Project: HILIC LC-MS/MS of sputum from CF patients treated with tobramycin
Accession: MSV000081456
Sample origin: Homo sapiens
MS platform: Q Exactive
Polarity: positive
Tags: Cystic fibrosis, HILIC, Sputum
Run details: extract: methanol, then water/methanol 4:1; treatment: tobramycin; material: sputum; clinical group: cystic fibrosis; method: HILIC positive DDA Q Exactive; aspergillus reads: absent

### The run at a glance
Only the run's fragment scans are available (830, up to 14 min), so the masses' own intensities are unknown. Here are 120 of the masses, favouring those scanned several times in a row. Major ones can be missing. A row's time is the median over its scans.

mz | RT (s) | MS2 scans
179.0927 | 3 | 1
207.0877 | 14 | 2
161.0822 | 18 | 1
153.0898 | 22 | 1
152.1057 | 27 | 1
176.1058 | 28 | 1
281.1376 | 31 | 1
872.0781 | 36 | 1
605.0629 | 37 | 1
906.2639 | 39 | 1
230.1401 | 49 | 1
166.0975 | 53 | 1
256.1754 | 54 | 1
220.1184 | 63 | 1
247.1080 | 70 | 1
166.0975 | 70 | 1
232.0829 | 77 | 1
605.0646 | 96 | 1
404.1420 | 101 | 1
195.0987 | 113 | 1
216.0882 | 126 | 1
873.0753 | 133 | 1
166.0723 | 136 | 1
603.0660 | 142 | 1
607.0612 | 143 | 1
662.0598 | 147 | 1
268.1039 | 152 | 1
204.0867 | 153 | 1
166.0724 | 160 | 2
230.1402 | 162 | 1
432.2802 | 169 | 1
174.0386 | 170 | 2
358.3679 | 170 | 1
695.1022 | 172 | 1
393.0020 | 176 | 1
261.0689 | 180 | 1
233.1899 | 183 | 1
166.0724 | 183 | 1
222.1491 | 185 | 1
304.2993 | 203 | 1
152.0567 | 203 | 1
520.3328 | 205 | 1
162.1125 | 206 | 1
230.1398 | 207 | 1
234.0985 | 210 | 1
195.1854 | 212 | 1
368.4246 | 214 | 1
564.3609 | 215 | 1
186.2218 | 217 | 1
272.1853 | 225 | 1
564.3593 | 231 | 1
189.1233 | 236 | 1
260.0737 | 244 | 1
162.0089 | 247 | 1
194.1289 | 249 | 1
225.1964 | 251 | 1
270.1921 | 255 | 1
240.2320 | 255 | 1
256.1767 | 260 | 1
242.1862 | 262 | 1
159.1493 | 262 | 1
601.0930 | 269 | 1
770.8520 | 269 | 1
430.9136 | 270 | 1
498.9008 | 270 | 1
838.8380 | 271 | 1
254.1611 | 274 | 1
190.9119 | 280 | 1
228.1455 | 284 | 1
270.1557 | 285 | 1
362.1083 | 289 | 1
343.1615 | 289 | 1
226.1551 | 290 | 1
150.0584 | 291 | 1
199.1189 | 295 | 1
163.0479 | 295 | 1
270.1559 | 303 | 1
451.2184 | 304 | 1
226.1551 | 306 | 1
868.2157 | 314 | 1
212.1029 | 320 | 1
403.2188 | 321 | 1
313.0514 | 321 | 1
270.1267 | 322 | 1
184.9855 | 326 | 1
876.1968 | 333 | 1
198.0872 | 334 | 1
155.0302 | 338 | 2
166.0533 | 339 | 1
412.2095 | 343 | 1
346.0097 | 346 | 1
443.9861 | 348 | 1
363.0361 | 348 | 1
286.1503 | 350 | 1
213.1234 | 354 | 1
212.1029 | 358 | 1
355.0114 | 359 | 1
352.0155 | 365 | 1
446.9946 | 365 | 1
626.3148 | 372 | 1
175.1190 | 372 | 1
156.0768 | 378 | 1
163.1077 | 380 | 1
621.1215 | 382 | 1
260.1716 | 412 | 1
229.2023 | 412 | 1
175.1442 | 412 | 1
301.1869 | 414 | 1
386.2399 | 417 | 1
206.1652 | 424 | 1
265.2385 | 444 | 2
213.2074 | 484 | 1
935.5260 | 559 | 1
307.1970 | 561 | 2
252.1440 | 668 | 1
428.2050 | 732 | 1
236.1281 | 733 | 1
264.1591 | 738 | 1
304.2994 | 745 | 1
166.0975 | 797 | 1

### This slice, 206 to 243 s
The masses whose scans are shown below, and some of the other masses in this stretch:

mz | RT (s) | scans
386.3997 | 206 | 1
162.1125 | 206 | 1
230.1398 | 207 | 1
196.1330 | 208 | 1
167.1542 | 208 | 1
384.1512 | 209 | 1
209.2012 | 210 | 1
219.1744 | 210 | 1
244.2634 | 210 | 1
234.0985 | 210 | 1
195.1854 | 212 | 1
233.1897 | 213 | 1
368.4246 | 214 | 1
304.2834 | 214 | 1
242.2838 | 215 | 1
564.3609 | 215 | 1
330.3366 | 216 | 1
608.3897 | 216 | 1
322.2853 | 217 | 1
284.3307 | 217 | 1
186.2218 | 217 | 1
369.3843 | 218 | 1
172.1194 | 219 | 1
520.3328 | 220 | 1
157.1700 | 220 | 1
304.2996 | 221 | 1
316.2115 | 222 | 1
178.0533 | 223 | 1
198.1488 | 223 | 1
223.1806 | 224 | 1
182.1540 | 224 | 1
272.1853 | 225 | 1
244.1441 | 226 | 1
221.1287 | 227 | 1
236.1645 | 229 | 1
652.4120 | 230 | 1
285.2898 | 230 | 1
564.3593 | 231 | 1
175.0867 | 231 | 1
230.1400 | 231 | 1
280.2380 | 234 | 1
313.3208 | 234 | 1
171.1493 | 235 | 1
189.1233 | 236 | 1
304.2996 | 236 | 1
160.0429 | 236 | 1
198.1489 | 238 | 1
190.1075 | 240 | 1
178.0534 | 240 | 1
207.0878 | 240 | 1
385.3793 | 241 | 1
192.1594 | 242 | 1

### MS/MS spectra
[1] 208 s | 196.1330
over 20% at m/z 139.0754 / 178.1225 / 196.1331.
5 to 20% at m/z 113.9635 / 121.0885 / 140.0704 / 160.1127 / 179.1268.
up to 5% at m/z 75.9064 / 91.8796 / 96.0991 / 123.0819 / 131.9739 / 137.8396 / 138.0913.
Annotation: Ion formula C11H18NO2+; adduct and structure open.

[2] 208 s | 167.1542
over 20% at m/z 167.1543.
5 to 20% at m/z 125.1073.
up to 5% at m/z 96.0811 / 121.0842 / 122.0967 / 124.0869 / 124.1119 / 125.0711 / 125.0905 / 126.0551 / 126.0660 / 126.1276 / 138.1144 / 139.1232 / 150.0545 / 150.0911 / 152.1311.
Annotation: Ion formula C10H19N2+; adduct and structure open.

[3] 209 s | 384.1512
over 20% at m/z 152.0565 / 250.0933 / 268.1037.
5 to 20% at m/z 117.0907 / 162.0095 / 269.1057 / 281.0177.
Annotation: Fragment formulas: 268.1037 C10H14N5O4+, 250.0933 C10H12N5O3+, 152.0565 C5H6N5O+. Ion C15H22N5O7+, likely [M+H]+ of C15H21N5O7; structure open. Class: Purine nucleosides.

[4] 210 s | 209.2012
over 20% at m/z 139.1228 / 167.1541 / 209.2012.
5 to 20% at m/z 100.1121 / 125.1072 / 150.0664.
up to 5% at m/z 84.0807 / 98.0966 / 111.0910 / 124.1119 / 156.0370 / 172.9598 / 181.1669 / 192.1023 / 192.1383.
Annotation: Ion formula C13H25N2+; adduct and structure open.

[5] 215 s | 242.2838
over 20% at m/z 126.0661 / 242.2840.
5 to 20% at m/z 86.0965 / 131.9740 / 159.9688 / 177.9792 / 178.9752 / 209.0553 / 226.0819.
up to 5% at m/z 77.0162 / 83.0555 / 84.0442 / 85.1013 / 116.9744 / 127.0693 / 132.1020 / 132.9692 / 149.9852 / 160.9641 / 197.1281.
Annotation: Best ion formula, uncertain: C16H36N+. This scan alone may not settle the call.

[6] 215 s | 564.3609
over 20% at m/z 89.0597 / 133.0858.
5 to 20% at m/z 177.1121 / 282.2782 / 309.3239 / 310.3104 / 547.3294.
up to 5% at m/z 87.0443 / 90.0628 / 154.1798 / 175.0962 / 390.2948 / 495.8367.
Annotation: [M+NH4]+ of C24H50O13. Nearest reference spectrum dodecaethylene glycol, OCCOCCOCCOCCOCCOCCOCCOCCOCCOCCOCCOCCO; the fit is partial, so an isomer is as likely. Compound class: Organic oxygen compounds > Organooxygen compounds.

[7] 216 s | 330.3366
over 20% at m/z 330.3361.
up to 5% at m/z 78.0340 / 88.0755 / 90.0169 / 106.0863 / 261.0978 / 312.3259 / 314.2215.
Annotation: Ion formula C20H44NO2+; adduct and structure open.

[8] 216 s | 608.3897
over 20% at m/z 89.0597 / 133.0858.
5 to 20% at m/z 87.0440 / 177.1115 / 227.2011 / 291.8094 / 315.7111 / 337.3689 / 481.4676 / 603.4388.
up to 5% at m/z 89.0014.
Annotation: By mass alone: 133.0858 C6H13O3+, 89.0597 C4H9O2+, 87.0440 C4H7O2+. Ranked ion formulas (unconfirmed): C32H54N3O8+, score 0.28; C30H59NO9P+, score 0.12. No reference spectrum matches.

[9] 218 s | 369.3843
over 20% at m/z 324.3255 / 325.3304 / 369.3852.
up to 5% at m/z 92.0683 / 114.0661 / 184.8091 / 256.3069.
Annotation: Ion C23H49N2O+, likely [M+H]+ of C23H48N2O; structure open.
Chance of each structure for C23H48N2O [M+H]+: Stearamidopropyl dimethylamine, CCCCCCCCCCCCCCCCCC(=O)NCCCN(C)C: 0.46; N-[3-(dimethylamino)propyl]-16-methylheptadecanamide, CC(C)CCCCCCCCCCCCCCC(=O)NCCCN(C)C: 0.10; N-[1-(dimethylamino)propan-2-yl]octadecanamide, CCCCCCCCCCCCCCCCCC(=O)NC(C)CN(C)C: 0.05; other: 0.39

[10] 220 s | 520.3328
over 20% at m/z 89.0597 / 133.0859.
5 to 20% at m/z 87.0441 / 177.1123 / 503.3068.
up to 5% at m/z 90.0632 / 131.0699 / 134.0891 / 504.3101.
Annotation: Peaks explained: 177.1123 C8H17O4+, 133.0859 C6H13O3+, 89.0597 C4H9O2+, 87.0441 C4H7O2+. Neutral formula C22H46O12 ([M+NH4]+); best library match undecaethylene glycol, SMILES OCCOCCOCCOCCOCCOCCOCCOCCOCCOCCOCCO.

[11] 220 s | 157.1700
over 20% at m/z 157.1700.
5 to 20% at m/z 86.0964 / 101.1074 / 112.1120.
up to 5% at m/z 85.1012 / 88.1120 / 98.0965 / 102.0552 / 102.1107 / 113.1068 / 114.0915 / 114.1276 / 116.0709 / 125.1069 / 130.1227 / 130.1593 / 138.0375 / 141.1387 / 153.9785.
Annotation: Ion formula C9H21N2+; adduct and structure open.

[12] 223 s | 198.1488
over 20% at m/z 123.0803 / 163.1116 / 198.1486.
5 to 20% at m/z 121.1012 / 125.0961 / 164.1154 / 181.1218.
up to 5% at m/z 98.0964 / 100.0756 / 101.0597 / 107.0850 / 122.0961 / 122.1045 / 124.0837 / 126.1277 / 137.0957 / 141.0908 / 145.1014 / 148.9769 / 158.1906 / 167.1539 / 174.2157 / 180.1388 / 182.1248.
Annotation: Assigned ions: 163.1116 C11H15O+, 125.0961 C8H13O+, 123.0803 C8H11O+, 121.1012 C9H13+. Ion formula C11H20NO2+; adduct and structure open.

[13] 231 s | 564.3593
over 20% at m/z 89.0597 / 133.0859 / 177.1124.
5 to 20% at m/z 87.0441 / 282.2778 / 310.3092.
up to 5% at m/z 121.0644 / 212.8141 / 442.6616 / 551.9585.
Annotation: Fragment formulas: 177.1124 C8H17O4+, 133.0859 C6H13O3+, 89.0597 C4H9O2+. [M+NH4]+ of C24H50O13: dodecaethylene glycol, OCCOCCOCCOCCOCCOCCOCCOCCOCCOCCOCCOCCO. Class: Organooxygen compounds.
Chance of each structure for C24H50O13 [M+NH4]+: dodecaethylene glycol, OCCOCCOCCOCCOCCOCCOCCOCCOCCOCCOCCOCCO: 0.95; other: 0.05

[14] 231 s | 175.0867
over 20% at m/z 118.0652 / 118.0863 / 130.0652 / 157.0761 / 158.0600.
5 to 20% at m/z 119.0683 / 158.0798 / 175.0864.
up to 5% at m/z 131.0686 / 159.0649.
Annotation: Ion C10H11N2O+, likely [M+H]+ of C10H10N2O; structure open.
Chance of each structure for C10H10N2O [M+H]+: 2-amino-1-(1H-indol-3-yl)ethanone, NCC(=O)c1c[nH]c2ccccc12: 0.33; other: 0.67

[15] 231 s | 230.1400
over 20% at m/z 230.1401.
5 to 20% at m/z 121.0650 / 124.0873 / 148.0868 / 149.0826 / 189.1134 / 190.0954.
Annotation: Ion formula C12H16N5+; adduct and structure open. Class: Diazines.

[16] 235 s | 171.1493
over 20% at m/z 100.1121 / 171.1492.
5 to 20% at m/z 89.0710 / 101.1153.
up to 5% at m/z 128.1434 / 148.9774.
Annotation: Assigned ions: 100.1121 C6H14N+, 89.0710 C3H9N2O+. Ion C9H19N2O+, likely [M+H]+ of C9H18N2O; structure open.
Chance of each structure for C9H18N2O [M+H]+: 2-amino-N-cyclohexylpropanamide, CC(N)C(=O)NC1CCCCC1: 0.11; 1-Cyclohexyl-3-ethylurea, CCNC(=O)NC1CCCCC1: 0.11; other: 0.78

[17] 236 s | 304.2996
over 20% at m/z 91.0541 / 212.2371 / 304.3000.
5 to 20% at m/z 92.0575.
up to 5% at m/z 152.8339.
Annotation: Benzododecinium, CCCCCCCCCCCC[N+](C)(C)Cc1ccccc1 or a close isomer (C21H38N, [M]+). Class: Benzene and substituted derivatives.

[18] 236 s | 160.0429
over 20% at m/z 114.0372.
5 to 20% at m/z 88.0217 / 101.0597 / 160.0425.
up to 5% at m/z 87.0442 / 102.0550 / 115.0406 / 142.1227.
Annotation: Fragments: 114.0372 C5H8NS+, 88.0217 C3H6NS+. Ion formula C6H10NO2S+; adduct and structure open.

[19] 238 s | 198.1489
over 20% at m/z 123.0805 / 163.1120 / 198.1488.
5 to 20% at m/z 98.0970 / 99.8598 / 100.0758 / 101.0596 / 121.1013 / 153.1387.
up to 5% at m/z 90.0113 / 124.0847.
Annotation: Fragment formulas: 163.1120 C11H15O+, 123.0805 C8H11O+. Ion formula C11H20NO2+; adduct and structure open.

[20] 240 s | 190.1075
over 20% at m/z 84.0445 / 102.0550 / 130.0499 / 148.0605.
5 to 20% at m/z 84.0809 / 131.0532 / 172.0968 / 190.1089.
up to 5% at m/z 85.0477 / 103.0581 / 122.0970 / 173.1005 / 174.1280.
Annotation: Ion formula C8H16NO4+; adduct and structure open. Class: Carboxylic acids and derivatives.

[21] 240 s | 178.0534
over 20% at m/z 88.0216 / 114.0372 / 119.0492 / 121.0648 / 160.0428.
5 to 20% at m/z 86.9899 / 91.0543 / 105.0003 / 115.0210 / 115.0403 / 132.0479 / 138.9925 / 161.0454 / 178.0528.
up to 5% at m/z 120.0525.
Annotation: Ion formula C6H12NO3S+; adduct and structure open. Another ion of the same compound would help confirm this.

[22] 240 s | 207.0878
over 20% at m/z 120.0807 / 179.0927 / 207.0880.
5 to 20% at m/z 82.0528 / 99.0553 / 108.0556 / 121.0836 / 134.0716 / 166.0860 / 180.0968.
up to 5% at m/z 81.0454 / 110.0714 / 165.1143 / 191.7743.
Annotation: Assigned product ions: 179.0927 C8H11N4O+, 134.0716 C7H8N3+, 120.0807 C8H10N+. Ion formula C9H11N4O2+; adduct and structure open.

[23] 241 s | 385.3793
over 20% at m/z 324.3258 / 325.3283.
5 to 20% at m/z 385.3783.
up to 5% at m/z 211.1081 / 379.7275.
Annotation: Ion formula C23H49N2O2+; adduct and structure open.
Chance of each structure for C23H48N2O2 [M+H]+: N,N-dimethyl-3-(octadecanoylamino)propan-1-amine oxide, CCCCCCCCCCCCCCCCCC(=O)NCCC[N+](C)(C)[O-]: 0.13; CC(C)CCCCCCCCCCCCCCC(=O)NCCC[N+](C)(C)[O-]: 0.06; N-[2-(2-hydroxyethylamino)ethyl]nonadecanamide, CCCCCCCCCCCCCCCCCCC(=O)NCCNCCO: 0.06; N-[3-(2-hydroxyethylamino)propyl]octadecanamide, CCCCCCCCCCCCCCCCCC(=O)NCCCNCCO: 0.04; other: 0.71

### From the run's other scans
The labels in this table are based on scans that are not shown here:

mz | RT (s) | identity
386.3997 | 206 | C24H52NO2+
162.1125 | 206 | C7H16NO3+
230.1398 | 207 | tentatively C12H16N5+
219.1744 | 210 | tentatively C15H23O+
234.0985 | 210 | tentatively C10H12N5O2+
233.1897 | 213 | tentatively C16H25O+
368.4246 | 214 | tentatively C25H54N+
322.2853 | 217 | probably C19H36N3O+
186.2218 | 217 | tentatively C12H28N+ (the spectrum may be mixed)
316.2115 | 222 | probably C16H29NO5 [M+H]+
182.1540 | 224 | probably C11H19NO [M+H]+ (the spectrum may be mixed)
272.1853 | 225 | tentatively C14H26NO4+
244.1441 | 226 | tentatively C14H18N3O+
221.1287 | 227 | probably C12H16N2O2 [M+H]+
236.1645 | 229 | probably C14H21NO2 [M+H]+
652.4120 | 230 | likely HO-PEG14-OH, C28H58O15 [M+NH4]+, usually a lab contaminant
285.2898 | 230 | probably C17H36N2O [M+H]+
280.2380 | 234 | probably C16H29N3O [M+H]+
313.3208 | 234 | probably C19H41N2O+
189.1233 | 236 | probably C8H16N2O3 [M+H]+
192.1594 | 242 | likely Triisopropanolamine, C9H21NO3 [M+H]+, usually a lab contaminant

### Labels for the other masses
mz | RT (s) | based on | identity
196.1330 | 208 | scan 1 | C11H18NO2+
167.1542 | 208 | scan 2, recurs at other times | C10H19N2+ (perhaps background, or a peak's tail)
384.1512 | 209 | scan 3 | probably C15H21N5O7 [M+H]+
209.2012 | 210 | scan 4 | C13H25N2+
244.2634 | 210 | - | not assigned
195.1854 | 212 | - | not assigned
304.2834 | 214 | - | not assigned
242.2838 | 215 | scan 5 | tentatively C16H36N+
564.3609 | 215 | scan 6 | tentatively dodecaethylene glycol or an isomer, C24H50O13 [M+NH4]+, usually a lab contaminant
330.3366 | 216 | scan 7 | C20H44NO2+
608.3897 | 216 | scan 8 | not assigned
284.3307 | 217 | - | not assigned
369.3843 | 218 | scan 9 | probably C23H48N2O [M+H]+
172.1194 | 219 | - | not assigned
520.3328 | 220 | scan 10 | putatively undecaethylene glycol, C22H46O12 [M+NH4]+, usually a lab contaminant
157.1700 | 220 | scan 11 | C9H21N2+
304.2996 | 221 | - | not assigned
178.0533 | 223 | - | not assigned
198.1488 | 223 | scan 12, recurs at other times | C11H20NO2+ (perhaps background, or a peak's tail)
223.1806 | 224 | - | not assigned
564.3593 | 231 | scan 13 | dodecaethylene glycol, C24H50O13 [M+NH4]+, usually a lab contaminant
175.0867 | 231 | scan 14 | probably C10H10N2O [M+H]+
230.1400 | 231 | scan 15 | C12H16N5+
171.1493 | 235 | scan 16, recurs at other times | probably C9H18N2O [M+H]+ (perhaps background, or a peak's tail)
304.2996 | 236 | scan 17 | Benzododecinium or an isomer, C21H38N [M]+, usually a lab contaminant
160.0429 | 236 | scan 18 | C6H10NO2S+
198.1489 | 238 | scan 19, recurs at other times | C11H20NO2+ (perhaps background, or a peak's tail)
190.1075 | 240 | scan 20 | C8H16NO4+
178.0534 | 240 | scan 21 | probably C6H12NO3S+
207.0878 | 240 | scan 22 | C9H11N4O2+
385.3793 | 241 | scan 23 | C23H49N2O2+